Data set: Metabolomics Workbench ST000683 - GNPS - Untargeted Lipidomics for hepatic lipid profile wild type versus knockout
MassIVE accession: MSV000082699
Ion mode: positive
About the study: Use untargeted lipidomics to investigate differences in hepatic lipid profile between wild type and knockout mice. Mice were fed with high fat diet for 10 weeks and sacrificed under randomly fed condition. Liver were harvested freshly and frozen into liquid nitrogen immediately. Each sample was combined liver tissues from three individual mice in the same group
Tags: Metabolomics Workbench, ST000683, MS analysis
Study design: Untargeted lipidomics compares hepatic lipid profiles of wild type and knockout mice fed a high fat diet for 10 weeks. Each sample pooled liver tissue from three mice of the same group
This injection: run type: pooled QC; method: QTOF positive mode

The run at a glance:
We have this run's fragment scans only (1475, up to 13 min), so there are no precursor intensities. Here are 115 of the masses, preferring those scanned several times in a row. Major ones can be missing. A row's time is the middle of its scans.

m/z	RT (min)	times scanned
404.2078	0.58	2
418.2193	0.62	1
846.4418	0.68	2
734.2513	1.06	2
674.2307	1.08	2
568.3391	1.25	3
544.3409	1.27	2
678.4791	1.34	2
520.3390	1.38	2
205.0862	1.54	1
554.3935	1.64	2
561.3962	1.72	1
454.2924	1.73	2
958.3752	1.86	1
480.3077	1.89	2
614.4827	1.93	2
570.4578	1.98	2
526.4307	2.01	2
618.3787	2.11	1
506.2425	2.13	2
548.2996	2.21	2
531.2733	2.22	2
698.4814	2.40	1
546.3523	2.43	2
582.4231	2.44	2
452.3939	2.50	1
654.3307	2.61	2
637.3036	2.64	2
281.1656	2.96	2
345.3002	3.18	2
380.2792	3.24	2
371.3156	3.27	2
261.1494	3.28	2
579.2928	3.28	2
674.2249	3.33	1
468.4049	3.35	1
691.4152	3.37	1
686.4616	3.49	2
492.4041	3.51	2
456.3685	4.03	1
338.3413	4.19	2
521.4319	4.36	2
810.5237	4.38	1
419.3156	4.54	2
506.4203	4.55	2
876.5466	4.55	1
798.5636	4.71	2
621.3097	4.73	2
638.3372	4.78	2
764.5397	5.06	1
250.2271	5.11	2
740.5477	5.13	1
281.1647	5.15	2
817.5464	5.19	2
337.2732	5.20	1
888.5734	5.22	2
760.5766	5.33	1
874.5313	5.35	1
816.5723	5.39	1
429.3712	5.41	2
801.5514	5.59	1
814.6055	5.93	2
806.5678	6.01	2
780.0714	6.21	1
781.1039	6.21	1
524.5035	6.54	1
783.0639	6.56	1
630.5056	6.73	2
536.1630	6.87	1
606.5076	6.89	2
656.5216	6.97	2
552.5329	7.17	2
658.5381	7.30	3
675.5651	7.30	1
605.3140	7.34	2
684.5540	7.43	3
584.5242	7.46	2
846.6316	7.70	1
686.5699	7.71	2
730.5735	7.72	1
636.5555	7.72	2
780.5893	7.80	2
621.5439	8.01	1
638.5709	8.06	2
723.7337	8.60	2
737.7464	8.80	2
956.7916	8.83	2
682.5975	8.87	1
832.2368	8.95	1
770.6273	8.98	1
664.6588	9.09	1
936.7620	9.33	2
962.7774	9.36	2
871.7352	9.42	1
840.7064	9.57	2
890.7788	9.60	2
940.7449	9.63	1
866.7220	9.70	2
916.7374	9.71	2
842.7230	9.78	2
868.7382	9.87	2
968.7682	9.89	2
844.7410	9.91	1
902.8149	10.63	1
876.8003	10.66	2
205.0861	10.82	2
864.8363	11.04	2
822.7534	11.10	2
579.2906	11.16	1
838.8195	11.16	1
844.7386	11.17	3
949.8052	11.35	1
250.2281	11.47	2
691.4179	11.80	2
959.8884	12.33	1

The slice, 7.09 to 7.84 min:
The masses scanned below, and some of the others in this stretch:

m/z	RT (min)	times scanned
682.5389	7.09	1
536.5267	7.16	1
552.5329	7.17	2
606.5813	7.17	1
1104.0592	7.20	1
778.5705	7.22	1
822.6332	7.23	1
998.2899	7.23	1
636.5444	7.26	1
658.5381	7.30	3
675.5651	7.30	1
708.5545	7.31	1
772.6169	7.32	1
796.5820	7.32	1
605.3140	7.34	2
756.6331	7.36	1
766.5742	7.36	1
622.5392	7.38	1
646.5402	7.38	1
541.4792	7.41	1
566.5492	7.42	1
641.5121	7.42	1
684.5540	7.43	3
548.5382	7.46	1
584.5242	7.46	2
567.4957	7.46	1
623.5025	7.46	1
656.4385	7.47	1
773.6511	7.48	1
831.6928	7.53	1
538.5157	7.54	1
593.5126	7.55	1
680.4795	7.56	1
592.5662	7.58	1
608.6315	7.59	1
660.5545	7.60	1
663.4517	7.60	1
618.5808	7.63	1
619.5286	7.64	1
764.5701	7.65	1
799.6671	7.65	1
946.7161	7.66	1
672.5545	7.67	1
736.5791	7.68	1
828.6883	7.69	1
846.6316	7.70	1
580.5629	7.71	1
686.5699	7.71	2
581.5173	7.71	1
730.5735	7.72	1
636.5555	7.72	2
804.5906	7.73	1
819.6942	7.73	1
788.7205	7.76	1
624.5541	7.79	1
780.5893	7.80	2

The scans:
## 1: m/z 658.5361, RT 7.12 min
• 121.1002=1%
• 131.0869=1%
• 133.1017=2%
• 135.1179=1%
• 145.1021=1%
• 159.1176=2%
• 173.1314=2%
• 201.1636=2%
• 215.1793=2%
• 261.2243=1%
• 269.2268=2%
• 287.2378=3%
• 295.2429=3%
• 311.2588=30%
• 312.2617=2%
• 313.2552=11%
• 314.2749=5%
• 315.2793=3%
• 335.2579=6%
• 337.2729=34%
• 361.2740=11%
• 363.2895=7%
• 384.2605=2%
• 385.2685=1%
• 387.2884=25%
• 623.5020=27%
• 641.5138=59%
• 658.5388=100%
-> DG 38:6, C41H68O5, [M+NH4]+; diacylglycerol by its class-specific fragments.
Fragment ions:
- 658.5388 C41H72NO5+ (precursor)
- 641.5138 C41H69O5+ loss of NH3
- 623.5020 C41H67O4+ loss of H2O + NH3
- 387.2884 C25H39O3+
- 363.2895 C23H39O3+
- 361.2740 C23H37O3+
- 337.2729 C21H37O3+
- 335.2579 C21H35O3+
- 311.2588 C19H35O3+
- 295.2429 C22H31+
- 287.2378 C20H31O+

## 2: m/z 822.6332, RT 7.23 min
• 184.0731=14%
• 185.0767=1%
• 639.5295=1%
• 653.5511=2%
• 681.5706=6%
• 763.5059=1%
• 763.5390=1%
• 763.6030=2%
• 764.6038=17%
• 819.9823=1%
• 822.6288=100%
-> Level 3: PC O-40:5 | C48H88NO7P | [M+H]+.
Fragment ions:
- 822.6288 C48H89NO7P+ (precursor)
- 763.6030 C46H84O6P+ loss of C2H5NO
- 639.5295 C35H76O7P+
- 184.0731 C5H15NO4P+

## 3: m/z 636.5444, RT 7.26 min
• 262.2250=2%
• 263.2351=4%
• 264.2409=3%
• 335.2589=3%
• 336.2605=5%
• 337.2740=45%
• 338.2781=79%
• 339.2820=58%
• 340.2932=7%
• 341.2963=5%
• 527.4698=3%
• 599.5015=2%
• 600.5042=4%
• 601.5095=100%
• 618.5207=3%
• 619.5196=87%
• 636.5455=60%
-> Neutral losses: NH3 to 619.5196, H2O + NH3 to 601.5095. No confident formula. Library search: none.

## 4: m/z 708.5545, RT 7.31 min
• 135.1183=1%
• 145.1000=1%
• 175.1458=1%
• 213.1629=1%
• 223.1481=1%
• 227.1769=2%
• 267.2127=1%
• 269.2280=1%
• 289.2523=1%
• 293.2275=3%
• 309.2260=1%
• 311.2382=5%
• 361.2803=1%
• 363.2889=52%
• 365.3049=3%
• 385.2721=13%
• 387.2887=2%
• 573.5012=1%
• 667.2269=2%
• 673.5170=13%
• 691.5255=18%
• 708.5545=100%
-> Likely formula C45H70O5 ([M+NH4]+, ion C45H74NO5+). Class: Glycerolipids.
Fragment ions:
- 708.5545 C45H74NO5+ (precursor)
- 673.5170 C45H69O4+ loss of H2O + NH3
- 385.2721 C25H37O3+
- 365.3049 C23H41O3+
- 363.2889 C23H39O3+
- 311.2382 C22H31O+
- 293.2275 C22H29+

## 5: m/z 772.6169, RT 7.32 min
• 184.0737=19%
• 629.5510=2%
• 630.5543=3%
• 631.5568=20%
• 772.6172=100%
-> Likely formula C44H86NO7P ([M+H]+, ion C44H87NO7P+). Class: Glycerophospholipids. A better scan would help confirm this.
Fragment ions:
- 772.6172 C44H87NO7P+ (precursor)
- 629.5510 C41H73O4+
- 184.0737 C5H15NO4P+

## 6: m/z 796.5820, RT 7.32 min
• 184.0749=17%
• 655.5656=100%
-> Ion formula probably C45H83NO8P+. Class: Glycerophospholipids.
Fragment ions:
- 655.5656 C43H75O4+
- 184.0749 C12H10NO+

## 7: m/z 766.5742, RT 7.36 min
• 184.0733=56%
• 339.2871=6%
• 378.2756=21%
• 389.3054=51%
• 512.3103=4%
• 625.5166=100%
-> ether phosphatidylcholine; PC O-36:5; C44H80NO7P; [M+H]+. Sum composition; the individual chains are not resolved.
Fragment ions:
- 389.3054 C25H41O3+
- 378.2756 C19H41NO4P+
- 184.0733 C5H15NO4P+

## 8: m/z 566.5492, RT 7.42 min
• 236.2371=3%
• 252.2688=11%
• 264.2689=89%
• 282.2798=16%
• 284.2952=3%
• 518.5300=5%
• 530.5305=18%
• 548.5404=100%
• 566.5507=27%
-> ceramide; Cer 18:1;O2/18:0; C36H71NO3; [M+H]+. Double-bond positions are not determined.
Fragment ions:
- 566.5507 C36H72NO3+ (precursor)
- 548.5404 C36H70NO2+ loss of H2O
- 530.5305 C36H68NO+ loss of 2 H2O
- 518.5300 C35H68NO+ loss of CH4O2
- 282.2798 C18H36NO+
- 264.2689 C18H34N+
- 252.2688 C17H34N+

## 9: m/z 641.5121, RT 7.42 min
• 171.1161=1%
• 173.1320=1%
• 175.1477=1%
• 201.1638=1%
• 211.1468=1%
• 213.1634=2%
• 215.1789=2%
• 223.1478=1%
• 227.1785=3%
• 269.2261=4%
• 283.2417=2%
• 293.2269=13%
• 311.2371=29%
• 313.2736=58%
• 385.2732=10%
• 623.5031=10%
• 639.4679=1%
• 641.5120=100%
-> Ion formula C41H69O5+; adduct and structure open. Class: Glycerolipids.
Fragment ions:
- 641.5120 C41H69O5+ (precursor)
- 623.5031 C41H67O4+ loss of H2O
- 385.2732 C25H37O3+
- 313.2736 C19H37O3+
- 311.2371 C22H31O+
- 293.2269 C22H29+
- 269.2261 C20H29+
- 227.1785 C17H23+

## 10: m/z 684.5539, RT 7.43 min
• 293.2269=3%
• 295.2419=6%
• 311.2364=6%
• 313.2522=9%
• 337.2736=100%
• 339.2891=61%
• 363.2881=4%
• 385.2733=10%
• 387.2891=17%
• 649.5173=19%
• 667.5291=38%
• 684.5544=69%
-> Level 3: DG 40:7 | C43H70O5 | [M+NH4]+. Sum composition; the individual chains are not resolved.
Fragment ions:
- 684.5544 C43H74NO5+ (precursor)
- 667.5291 C43H71O5+ loss of NH3
- 649.5173 C43H69O4+ loss of H2O + NH3
- 387.2891 C25H39O3+
- 385.2733 C25H37O3+
- 363.2881 C23H39O3+
- 339.2891 C21H39O3+
- 337.2736 C21H37O3+
- 313.2522 C22H33O+
- 311.2364 C22H31O+
- 295.2419 C22H31+

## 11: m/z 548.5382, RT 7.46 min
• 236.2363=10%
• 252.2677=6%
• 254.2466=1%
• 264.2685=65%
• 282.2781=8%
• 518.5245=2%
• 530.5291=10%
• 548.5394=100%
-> Appears at about the same time as scan 8, and the two masses fit one molecule, C36H71NO3, as [M+H]+ there and [M+H-H2O]+ here. The ion is then C36H70NO2+.
Fragment ions:
- 548.5394 C36H70NO2+ (precursor)
- 530.5291 C36H68NO+ loss of H2O
- 282.2781 C18H36NO+
- 264.2685 C18H34N+
- 252.2677 C17H34N+
- 236.2363 C16H30N+

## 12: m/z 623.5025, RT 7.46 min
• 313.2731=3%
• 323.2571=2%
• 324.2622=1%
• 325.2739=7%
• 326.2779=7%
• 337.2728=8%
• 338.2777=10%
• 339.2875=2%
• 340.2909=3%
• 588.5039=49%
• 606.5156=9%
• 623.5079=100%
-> Ion formula C41H67O4+; adduct and structure open. This ion alone may not settle the call.

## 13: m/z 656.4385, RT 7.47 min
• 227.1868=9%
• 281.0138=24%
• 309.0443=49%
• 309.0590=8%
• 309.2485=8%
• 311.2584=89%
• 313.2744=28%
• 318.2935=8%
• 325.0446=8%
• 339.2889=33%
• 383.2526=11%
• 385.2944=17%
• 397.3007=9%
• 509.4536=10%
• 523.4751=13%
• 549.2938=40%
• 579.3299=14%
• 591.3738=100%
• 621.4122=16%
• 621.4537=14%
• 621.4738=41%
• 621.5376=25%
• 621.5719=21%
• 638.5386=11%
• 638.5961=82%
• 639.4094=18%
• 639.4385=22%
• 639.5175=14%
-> No confident formula. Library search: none.

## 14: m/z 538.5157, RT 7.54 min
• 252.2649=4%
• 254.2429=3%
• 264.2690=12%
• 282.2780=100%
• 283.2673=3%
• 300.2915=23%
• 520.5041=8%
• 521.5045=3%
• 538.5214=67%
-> Likely formula C34H67NO3 ([M+H]+, ion C34H68NO3+). Class: Fatty Acyls.
Fragment ions:
- 538.5214 C34H68NO3+ (precursor)
- 300.2915 C18H38NO2+
- 282.2780 C18H36NO+
- 264.2690 C18H34N+
Chance of each structure for C34H67NO3 [M+H]+:
- 2-(hexadecanoylamino)ethyl hexadecanoate, CCCCCCCCCCCCCCCC(=O)NCCOC(=O)CCCCCCCCCCCCCCC (50%)
- CCCCCCCCCCCCCCCC(=O)NCCCCCCCCCCCCCCCCCC(=O)O (in silico) (3%)
- other (47%)

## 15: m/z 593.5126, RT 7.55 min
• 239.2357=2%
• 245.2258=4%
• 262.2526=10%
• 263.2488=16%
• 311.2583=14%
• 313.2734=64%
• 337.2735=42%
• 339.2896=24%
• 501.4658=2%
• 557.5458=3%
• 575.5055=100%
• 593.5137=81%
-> Ion formula C37H69O5+; adduct and structure open. Class: Glycerolipids.
Fragment ions:
- 593.5137 C37H69O5+ (precursor)
- 575.5055 C37H67O4+ loss of H2O
- 339.2896 C21H39O3+
- 337.2735 C21H37O3+
- 313.2734 C19H37O3+
- 311.2583 C19H35O3+
- 245.2258 C18H29+

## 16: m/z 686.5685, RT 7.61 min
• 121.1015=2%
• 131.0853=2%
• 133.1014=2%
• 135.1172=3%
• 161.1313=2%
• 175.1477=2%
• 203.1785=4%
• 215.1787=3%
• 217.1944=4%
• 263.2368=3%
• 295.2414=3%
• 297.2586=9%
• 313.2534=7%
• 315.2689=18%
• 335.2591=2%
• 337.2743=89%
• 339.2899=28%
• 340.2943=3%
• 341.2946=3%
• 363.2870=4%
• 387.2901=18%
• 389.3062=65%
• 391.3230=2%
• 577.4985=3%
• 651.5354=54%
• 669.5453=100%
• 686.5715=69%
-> The fragments point to diacylglycerol: DG 18:2_22:4, C43H72O5, [M+NH4]+.
Fragment ions:
- 686.5715 C43H76NO5+ (precursor)
- 669.5453 C43H73O5+ loss of NH3
- 651.5354 C43H71O4+ loss of H2O + NH3
- 389.3062 C25H41O3+
- 387.2901 C25H39O3+
- 339.2899 C21H39O3+
- 337.2743 C21H37O3+
- 315.2689 C22H35O+
- 313.2534 C22H33O+
- 297.2586 C22H33+

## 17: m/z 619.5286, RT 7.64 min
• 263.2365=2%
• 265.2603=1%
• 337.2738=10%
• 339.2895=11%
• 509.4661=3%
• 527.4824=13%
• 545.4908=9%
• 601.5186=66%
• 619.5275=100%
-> Ion formula C39H71O5+; adduct and structure open. Class: Glycerolipids.
Fragment ions:
- 619.5275 C39H71O5+ (precursor)
- 601.5186 C39H69O4+ loss of H2O
- 545.4908 C36H65O3+ loss of C3H6O2
- 527.4824 C36H63O2+ loss of C3H8O3
- 339.2895 C21H39O3+
- 337.2738 C21H37O3+

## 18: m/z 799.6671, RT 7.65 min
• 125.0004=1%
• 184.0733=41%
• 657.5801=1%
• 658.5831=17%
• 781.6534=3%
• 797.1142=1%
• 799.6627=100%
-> sphingomyelin; SM 41:2;O2; C46H91N2O6P; [M+H]+. Only the total of carbons and double bonds is known.
Fragment ions:
- 799.6627 C46H92N2O6P+ (precursor)
- 184.0733 C5H15NO4P+

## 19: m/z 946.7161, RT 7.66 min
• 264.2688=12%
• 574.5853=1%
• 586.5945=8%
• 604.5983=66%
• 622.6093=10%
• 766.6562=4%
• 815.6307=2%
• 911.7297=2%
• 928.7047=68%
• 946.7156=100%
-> Likely formula C52H99NO13 ([M+H]+, ion C52H100NO13+). Class: Sphingolipids.
Fragment ions:
- 946.7156 C52H100NO13+ (precursor)
- 928.7047 C52H98NO12+ loss of H2O
- 766.6562 C46H88NO7+
- 586.5945 C40H76NO+
- 264.2688 C18H34N+

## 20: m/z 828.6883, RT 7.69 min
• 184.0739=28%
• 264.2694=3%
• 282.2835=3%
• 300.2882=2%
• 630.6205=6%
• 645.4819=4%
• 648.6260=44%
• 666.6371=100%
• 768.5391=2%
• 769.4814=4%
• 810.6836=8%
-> Likely formula C48H93NO9 ([M+H]+, ion C48H94NO9+). Class: Sphingolipids.
Fragment ions:
- 810.6836 C48H92NO8+ loss of H2O
- 666.6371 C42H84NO4+
- 648.6260 C42H82NO3+
- 630.6205 C42H80NO2+

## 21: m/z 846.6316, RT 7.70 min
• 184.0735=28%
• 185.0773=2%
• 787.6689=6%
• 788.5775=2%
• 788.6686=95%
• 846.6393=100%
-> Ion formula probably C48H90NNaO7P+. This ion alone may not settle the call.

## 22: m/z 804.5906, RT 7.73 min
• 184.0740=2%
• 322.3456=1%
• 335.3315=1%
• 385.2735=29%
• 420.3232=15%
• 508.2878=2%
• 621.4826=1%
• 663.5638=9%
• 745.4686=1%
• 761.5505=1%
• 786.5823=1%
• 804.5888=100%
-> Ion formula C47H83NO7P+; adduct and structure open. Class: Glycerophospholipids.
Fragment ions:
- 804.5888 C47H83NO7P+ (precursor)
- 621.4826 C34H70O7P+
- 420.3232 C22H47NO4P+
- 335.3315 C23H43O+
- 322.3456 C22H44N+
- 184.0740 C5H15NO4P+

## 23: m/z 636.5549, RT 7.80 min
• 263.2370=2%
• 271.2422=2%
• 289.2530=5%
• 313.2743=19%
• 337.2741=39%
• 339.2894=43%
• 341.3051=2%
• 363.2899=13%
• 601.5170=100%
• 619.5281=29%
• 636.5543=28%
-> DG 36:3, C39H70O5, [M+NH4]+; diacylglycerol by its class-specific fragments.
Fragment ions:
- 636.5543 C39H74NO5+ (precursor)
- 619.5281 C39H71O5+ loss of NH3
- 601.5170 C39H69O4+ loss of H2O + NH3
- 363.2899 C23H39O3+
- 339.2894 C21H39O3+
- 337.2741 C21H37O3+
- 313.2743 C19H37O3+
- 289.2530 C20H33O+

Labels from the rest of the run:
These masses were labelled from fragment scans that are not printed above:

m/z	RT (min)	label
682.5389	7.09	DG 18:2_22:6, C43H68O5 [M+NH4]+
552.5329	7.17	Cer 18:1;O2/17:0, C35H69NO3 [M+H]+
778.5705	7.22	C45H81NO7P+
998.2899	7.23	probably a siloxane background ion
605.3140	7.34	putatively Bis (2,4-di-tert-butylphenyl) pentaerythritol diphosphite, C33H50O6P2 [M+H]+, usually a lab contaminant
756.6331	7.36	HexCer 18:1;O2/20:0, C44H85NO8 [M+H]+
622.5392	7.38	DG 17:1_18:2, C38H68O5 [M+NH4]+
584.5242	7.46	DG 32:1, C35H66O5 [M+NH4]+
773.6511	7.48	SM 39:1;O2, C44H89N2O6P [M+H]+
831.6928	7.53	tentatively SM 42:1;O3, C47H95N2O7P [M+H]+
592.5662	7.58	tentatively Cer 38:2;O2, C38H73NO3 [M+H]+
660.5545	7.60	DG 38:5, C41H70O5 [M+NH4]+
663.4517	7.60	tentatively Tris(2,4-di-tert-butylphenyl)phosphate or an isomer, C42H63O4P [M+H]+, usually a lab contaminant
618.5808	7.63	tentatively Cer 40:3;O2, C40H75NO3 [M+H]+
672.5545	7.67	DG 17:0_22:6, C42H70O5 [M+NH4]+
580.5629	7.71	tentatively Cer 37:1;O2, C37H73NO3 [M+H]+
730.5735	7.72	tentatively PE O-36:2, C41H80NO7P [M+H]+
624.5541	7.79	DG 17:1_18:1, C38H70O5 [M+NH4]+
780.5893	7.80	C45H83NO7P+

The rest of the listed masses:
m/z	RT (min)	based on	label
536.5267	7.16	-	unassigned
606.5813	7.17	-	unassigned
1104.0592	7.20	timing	probably [2M+H]+ of the molecule that gives 552.5329 (Cer 18:1;O2/17:0)
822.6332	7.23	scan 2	PC O-40:5, C48H88NO7P [M+H]+
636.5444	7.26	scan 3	unassigned
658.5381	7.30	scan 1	DG 38:6, C41H68O5 [M+NH4]+
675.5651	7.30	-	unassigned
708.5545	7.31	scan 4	probably C45H70O5 [M+NH4]+
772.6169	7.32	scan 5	probably C44H86NO7P [M+H]+
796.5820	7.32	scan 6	tentatively C45H83NO8P+
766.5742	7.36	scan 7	PC O-36:5, C44H80NO7P [M+H]+
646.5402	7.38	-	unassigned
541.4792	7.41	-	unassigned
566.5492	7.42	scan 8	Cer 18:1;O2/18:0, C36H71NO3 [M+H]+
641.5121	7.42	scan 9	C41H69O5+
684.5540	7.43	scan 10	DG 40:7, C43H70O5 [M+NH4]+
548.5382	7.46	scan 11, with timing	probably [M+H-H2O]+ of the molecule that gives 566.5492 (Cer 18:1;O2/18:0)
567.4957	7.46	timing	probably [M+H]+ of the molecule that gives 584.5242 (DG 32:1)
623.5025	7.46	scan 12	probably C41H67O4+
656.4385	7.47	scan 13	unassigned
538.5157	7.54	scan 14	probably C34H67NO3 [M+H]+
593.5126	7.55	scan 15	C37H69O5+
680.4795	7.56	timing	probably [M+NH4]+ of the molecule that gives 663.4517 (tentatively Tris(2,4-di-tert-butylphenyl)phosphate or an isomer), usually a lab contaminant
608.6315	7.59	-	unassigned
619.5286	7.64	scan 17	C39H71O5+
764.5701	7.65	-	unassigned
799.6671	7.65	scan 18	SM 41:2;O2, C46H91N2O6P [M+H]+
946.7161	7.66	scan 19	probably C52H99NO13 [M+H]+
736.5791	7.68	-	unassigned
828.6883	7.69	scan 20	probably C48H93NO9 [M+H]+
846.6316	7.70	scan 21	tentatively C48H90NNaO7P+
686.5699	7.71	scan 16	DG 18:2_22:4, C43H72O5 [M+NH4]+
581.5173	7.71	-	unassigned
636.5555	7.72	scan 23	DG 36:3, C39H70O5 [M+NH4]+
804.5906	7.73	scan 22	C47H83NO7P+
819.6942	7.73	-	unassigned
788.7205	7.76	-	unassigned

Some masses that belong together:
- At 7.17 min, 2 masses probably come from one molecule, Cer 18:1;O2/17:0 (C35H69NO3): 552.5329 [M+H]+ and 1104.0592 [2M+H]+.
- At 7.42 min, 2 masses probably come from one molecule, Cer 18:1;O2/18:0 (C36H71NO3): 566.5492 [M+H]+ and 548.5382 [M+H-H2O]+.
- At 7.46 min, 2 masses probably come from one molecule, DG 32:1 (C35H66O5): 584.5242 [M+NH4]+ and 567.4957 [M+H]+.
- At 7.60 min, 2 masses probably come from one molecule, tentatively Tris(2,4-di-tert-butylphenyl)phosphate or an isomer (C42H63O4P), usually a lab contaminant: 663.4517 [M+H]+ and 680.4795 [M+NH4]+.